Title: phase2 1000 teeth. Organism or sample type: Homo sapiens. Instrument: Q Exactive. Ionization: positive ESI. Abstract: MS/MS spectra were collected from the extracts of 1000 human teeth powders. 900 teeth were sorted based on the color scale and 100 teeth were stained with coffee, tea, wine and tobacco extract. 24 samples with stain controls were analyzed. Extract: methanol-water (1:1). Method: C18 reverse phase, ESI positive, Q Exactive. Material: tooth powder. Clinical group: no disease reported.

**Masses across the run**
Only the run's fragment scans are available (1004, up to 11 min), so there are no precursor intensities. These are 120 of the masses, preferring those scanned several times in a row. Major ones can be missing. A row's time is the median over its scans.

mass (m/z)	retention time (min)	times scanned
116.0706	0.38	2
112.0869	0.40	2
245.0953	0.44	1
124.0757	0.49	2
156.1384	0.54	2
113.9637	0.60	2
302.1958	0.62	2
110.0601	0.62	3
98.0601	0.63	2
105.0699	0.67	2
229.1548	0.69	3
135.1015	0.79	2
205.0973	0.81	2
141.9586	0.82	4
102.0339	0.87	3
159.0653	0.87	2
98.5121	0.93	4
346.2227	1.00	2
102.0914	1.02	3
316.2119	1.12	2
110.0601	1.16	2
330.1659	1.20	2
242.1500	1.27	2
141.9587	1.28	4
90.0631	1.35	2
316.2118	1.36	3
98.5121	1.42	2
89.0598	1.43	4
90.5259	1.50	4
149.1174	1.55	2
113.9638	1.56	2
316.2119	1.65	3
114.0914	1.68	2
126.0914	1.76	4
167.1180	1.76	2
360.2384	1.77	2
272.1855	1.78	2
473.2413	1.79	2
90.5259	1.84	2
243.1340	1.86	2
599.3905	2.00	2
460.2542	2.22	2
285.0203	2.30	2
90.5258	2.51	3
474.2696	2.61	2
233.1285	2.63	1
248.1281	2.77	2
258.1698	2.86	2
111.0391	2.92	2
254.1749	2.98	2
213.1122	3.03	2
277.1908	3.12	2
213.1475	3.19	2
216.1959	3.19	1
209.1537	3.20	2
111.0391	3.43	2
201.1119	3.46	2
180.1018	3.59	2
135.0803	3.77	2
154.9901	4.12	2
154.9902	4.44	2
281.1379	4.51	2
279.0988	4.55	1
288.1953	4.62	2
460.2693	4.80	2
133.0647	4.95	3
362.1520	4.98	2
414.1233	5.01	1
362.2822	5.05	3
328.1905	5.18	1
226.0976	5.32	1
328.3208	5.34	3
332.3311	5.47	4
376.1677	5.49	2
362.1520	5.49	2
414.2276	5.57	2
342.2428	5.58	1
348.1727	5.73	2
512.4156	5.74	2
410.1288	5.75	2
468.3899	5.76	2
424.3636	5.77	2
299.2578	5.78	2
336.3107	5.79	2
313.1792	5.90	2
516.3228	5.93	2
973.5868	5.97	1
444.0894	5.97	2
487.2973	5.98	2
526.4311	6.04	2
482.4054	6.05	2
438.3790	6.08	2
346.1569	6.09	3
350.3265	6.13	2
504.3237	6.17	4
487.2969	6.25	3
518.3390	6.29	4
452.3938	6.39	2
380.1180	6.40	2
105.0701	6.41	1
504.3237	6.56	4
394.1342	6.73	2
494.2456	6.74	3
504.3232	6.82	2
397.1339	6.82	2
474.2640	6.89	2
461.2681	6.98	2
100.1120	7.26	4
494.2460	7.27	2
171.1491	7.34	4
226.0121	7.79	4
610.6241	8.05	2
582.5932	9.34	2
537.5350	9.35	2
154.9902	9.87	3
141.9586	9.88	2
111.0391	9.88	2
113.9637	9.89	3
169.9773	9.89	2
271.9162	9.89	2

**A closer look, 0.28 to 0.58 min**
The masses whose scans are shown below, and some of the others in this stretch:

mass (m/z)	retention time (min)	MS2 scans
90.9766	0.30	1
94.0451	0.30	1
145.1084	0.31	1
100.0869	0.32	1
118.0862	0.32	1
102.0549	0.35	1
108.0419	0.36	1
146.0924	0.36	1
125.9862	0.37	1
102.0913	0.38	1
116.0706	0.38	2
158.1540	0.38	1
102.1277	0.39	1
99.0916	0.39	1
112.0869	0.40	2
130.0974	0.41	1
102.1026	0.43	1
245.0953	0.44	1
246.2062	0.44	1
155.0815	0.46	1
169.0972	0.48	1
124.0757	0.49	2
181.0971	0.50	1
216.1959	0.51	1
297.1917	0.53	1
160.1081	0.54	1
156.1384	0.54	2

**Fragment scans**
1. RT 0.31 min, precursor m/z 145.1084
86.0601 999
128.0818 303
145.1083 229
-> [M+H]+ of C5H12N4O, probably 4-guanidinobutanamide, NC(=O)CCCN=C(N)N. Confidence 0.86. Likely class: Carboxylic acids and derivatives.
Fragment ions: 145.1083 precursor; 128.0818 C5H10N3O+ loss of NH3; 86.0601 C4H8NO+ (piece *CCCC(N)=O)
Candidates for C5H12N4O [M+H]+, with the chance of each: 4-guanidinobutanamide, NC(=O)CCCN=C(N)N 0.86; 4-(hydrazinylmethylideneamino)butanamide, NN=CNCCCC(N)=O 0.04; something else 0.10

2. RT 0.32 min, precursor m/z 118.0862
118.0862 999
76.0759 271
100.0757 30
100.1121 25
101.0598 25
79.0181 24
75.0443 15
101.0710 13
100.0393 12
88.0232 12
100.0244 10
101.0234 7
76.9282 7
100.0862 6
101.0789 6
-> Composition C5H12NO2+; not identified further. A better scan would help confirm this. Confidence 0.98.
Fragment ions: 118.0862 precursor; 101.0598 C5H9O2+ loss of NH3; 100.0757 C5H10NO+ loss of H2O; 76.0759 C3H10NO+ loss of C2H2O; 75.0443 C3H7O2+ loss of C2H5N

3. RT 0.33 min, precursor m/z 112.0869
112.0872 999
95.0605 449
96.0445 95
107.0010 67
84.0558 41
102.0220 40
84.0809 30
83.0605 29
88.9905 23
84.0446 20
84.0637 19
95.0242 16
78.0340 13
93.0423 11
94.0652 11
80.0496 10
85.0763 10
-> [M+H]+ of C5H9N3, probably Histamine, NCCc1c[nH]cn1. Confidence 0.81.
Fragment ions: 112.0872 precursor; 95.0605 C5H7N2+ loss of NH3; 84.0558 C3H6N3+ loss of C2H4; 83.0605 C4H7N2+ loss of CH3N
Candidates for C5H9N3 [M+H]+, with the chance of each: Histamine, NCCc1c[nH]cn1 0.81; something else 0.19

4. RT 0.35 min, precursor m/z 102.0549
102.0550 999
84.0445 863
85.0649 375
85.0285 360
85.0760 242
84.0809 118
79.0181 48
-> Likely formula C4H7NO2 ([M+H]+, ion C4H8NO2+). Confidence 0.90.
Fragment ions: 102.0550 precursor; 85.0285 C4H5O2+ loss of NH3; 84.0445 C4H6NO+ loss of H2O
Candidates, with the chance of each: 4-aminobut-2-enoic acid, NCC=CC(=O)O as [M+H]+ 0.07; .gamma.-Amino-.beta.-hydroxybutyric acid, NCC(O)CC(=O)O as [M+H-H2O]+ 0.06; 2-aminocyclopropane-1-carboxylic acid, NC1CC1C(=O)O as [M+H]+ 0.04; something else 0.83

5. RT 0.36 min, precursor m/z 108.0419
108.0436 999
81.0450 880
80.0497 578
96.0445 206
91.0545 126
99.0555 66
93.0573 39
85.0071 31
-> Not annotated.

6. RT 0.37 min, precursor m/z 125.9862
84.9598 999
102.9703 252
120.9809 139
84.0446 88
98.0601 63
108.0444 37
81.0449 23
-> Probably not a sample metabolite as such: calcium adduct ion, CaC3H4NO2+. Confidence 0.65.

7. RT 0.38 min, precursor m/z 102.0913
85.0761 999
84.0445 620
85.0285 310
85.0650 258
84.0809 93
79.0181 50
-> Composition C5H12NO+; not identified further.

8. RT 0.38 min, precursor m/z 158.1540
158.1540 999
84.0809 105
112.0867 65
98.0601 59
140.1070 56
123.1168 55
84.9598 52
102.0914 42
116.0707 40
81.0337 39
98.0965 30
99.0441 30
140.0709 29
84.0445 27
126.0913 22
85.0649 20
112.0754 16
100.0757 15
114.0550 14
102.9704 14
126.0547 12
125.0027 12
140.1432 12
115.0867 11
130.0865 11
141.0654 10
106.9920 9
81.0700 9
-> Tentative composition C9H20NO+.

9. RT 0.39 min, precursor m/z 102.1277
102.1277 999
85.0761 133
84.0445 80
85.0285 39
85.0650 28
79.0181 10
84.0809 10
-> Tentative composition C6H16N+.

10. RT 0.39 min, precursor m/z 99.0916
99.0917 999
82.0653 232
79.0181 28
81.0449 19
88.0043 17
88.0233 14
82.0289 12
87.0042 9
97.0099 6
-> Likely formula C5H10N2 ([M+H]+, ion C5H11N2+). Confidence 0.85.
Fragment ions: 99.0917 precursor; 82.0653 C5H8N+ loss of NH3
Candidates for C5H10N2 [M+H]+, with the chance of each: 5-aminopentanenitrile, N#CCCCCN 0.08; 3-methylbut-2-enimidamide, CC(C)=CC(=N)N 0.04; something else 0.88

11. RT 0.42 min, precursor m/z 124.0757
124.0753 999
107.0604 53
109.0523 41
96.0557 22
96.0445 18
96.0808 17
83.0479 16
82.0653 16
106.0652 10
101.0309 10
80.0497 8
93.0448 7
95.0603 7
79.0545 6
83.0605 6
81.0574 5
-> Composition C7H10NO+; not identified further. Confidence 1.00.
Fragment ions: 124.0753 precursor; 109.0523 C6H7NO+•; 106.0652 C7H8N+ loss of H2O; 96.0808 C6H10N+ loss of CO; 96.0445 C5H6NO+ loss of C2H4; 82.0653 C5H8N+ loss of C2H2O; 80.0497 C5H6N+ loss of C2H4O; 79.0545 C6H7+ loss of CH3NO

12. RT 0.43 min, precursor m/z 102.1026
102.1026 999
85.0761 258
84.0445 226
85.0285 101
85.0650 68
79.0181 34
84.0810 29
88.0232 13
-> Likely formula C4H11N3 ([M+H]+, ion C4H12N3+).

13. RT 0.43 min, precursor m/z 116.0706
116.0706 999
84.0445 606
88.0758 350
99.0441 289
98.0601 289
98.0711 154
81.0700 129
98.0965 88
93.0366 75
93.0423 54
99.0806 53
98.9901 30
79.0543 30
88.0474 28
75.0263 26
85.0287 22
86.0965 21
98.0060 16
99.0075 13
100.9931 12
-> Likely formula C5H9NO2 ([M+H]+, ion C5H10NO2+). Confidence 0.80.
Fragment ions: 116.0706 precursor; 99.0441 C5H7O2+ loss of NH3; 98.0601 C5H8NO+ loss of H2O; 88.0758 C4H10NO+ loss of CO; 84.0445 C4H6NO+ loss of CH4O
Candidates for C5H9NO2 [M+H]+, with the chance of each: 2-methoxy-3,4-dihydro-2H-pyrrol-5-ol, COC1CCC(O)=N1 0.09; methyl 4-iminobutanoate, COC(=O)CCC=N 0.03; something else 0.88

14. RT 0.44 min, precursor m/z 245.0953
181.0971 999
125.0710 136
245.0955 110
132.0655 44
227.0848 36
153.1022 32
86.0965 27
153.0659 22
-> Tentatively Cyclo(L-Pro-OMet), C[S+]([O-])CCC1NC(=O)C2CCCN2C1=O or a related isomer (C10H16N2O3S, [M+H]+). Confidence 0.62. Likely class: Carboxylic acids and derivatives.
Fragment ions: 245.0955 precursor; 181.0971 C9H13N2O2+ loss of CH4OS; 132.0655 C5H10NO3+; 125.0710 C6H9N2O+

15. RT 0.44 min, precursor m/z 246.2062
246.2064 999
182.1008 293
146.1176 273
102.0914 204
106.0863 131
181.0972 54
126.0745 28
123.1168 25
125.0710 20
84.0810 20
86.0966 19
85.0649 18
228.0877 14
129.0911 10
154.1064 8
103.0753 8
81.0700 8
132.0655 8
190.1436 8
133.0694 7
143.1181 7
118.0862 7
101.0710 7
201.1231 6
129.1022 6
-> Composition C13H28NO3+; not identified further. Confidence 0.98.
Fragment ions: 246.2064 precursor; 146.1176 C7H16NO2+; 123.1168 C9H15+; 106.0863 C4H12NO2+; 102.0914 C5H12NO+; 86.0966 C5H12N+; 85.0649 C5H9O+; 84.0810 C5H10N+
Candidates for C13H27NO3 [M+H]+, with the chance of each: CC1(C)CC(O)CC(C)(C)N1CCOCCO (in silico) 0.20; CC1(C)CC(OCCO)CC(C)(C)N1CCO 0.07; something else 0.73

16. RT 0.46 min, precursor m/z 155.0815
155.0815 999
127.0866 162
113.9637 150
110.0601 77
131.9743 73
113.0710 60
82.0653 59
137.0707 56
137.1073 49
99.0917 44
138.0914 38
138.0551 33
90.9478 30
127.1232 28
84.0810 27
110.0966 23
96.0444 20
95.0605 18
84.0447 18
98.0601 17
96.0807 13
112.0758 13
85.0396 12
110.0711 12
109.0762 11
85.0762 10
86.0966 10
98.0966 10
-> Likely formula C7H10N2O2 ([M+H]+, ion C7H11N2O2+). Confidence 0.75.
Fragment ions: 155.0815 precursor; 138.0551 C7H8NO2+ loss of NH3; 137.0707 C7H9N2O+ loss of H2O; 127.0866 C6H11N2O+ loss of CO; 113.0710 C5H9N2O+ loss of C2H2O; 112.0758 C6H10NO+ loss of HNCO; 110.0601 C6H8NO+ loss of CH3NO; 109.0762 C6H9N2+ loss of CH2O2; 99.0917 C5H11N2+ loss of C2O2; 98.0601 C5H8NO+ loss of C2H3NO; 96.0807 C6H10N+ loss of CHNO2; 96.0444 C5H6NO+ loss of C2H5NO; 95.0605 C5H7N2+ loss of C2H4O2; 85.0762 C4H9N2+ loss of C3H2O2; 85.0396 C3H5N2O+ loss of C4H6O; 84.0810 C5H10N+ loss of C2HNO2; 84.0447 C4H6NO+ loss of C3H5NO; 82.0653 C5H8N+ loss of C2H3NO2
Candidates for C7H10N2O2 [M+H]+, with the chance of each: Cyclo-prolylglycine, O=C1NCC(=O)N2CCCC12 0.49; something else 0.51

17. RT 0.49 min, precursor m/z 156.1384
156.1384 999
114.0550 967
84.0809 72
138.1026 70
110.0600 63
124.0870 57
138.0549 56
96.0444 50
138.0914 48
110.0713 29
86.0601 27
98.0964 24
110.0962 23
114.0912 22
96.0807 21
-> Composition C9H18NO+; not identified further. A better scan would help confirm this.

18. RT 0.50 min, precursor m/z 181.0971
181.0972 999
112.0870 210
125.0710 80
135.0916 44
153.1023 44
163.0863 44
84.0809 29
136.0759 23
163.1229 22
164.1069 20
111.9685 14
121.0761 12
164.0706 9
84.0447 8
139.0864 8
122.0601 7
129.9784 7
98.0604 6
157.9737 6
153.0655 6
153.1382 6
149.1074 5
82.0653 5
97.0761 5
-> Composition C9H13N2O2+; not identified further. Confidence 0.96.
Fragment ions: 181.0972 precursor; 164.0706 C9H10NO2+ loss of NH3; 163.0863 C9H11N2O+ loss of H2O; 153.1023 C8H13N2O+ loss of CO; 136.0759 C8H10NO+ loss of CH3NO; 135.0916 C8H11N2+ loss of CH2O2; 125.0710 C6H9N2O+ loss of C3H4O; 121.0761 C7H9N2+ loss of C2H4O2; 84.0809 C5H10N+ loss of C4H3NO2

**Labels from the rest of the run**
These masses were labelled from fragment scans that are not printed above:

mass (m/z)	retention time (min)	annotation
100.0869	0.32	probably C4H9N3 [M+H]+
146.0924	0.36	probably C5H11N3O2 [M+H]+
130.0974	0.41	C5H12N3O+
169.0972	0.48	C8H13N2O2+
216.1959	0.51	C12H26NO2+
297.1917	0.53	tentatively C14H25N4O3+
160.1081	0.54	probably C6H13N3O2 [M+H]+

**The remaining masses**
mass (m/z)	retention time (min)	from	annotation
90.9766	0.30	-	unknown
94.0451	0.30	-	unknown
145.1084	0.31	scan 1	likely 4-guanidinobutanamide, C5H12N4O [M+H]+
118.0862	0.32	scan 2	probably C5H12NO2+
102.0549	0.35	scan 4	probably C4H7NO2 [M+H]+
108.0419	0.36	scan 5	unknown
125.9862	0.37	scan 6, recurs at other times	probably a calcium adduct ion (perhaps background, or a peak's tail)
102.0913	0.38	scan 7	probably C5H12NO+
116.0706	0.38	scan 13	probably C5H9NO2 [M+H]+
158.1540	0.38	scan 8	tentatively C9H20NO+
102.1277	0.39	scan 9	tentatively C6H16N+
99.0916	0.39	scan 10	probably C5H10N2 [M+H]+
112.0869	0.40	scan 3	likely Histamine, C5H9N3 [M+H]+
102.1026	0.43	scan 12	probably C4H11N3 [M+H]+
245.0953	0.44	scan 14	tentatively Cyclo(L-Pro-OMet) or an isomer, C10H16N2O3S [M+H]+
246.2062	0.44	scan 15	C13H28NO3+
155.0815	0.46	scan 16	probably C7H10N2O2 [M+H]+
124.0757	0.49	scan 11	C7H10NO+
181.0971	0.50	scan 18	C9H13N2O2+
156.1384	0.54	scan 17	probably C9H18NO+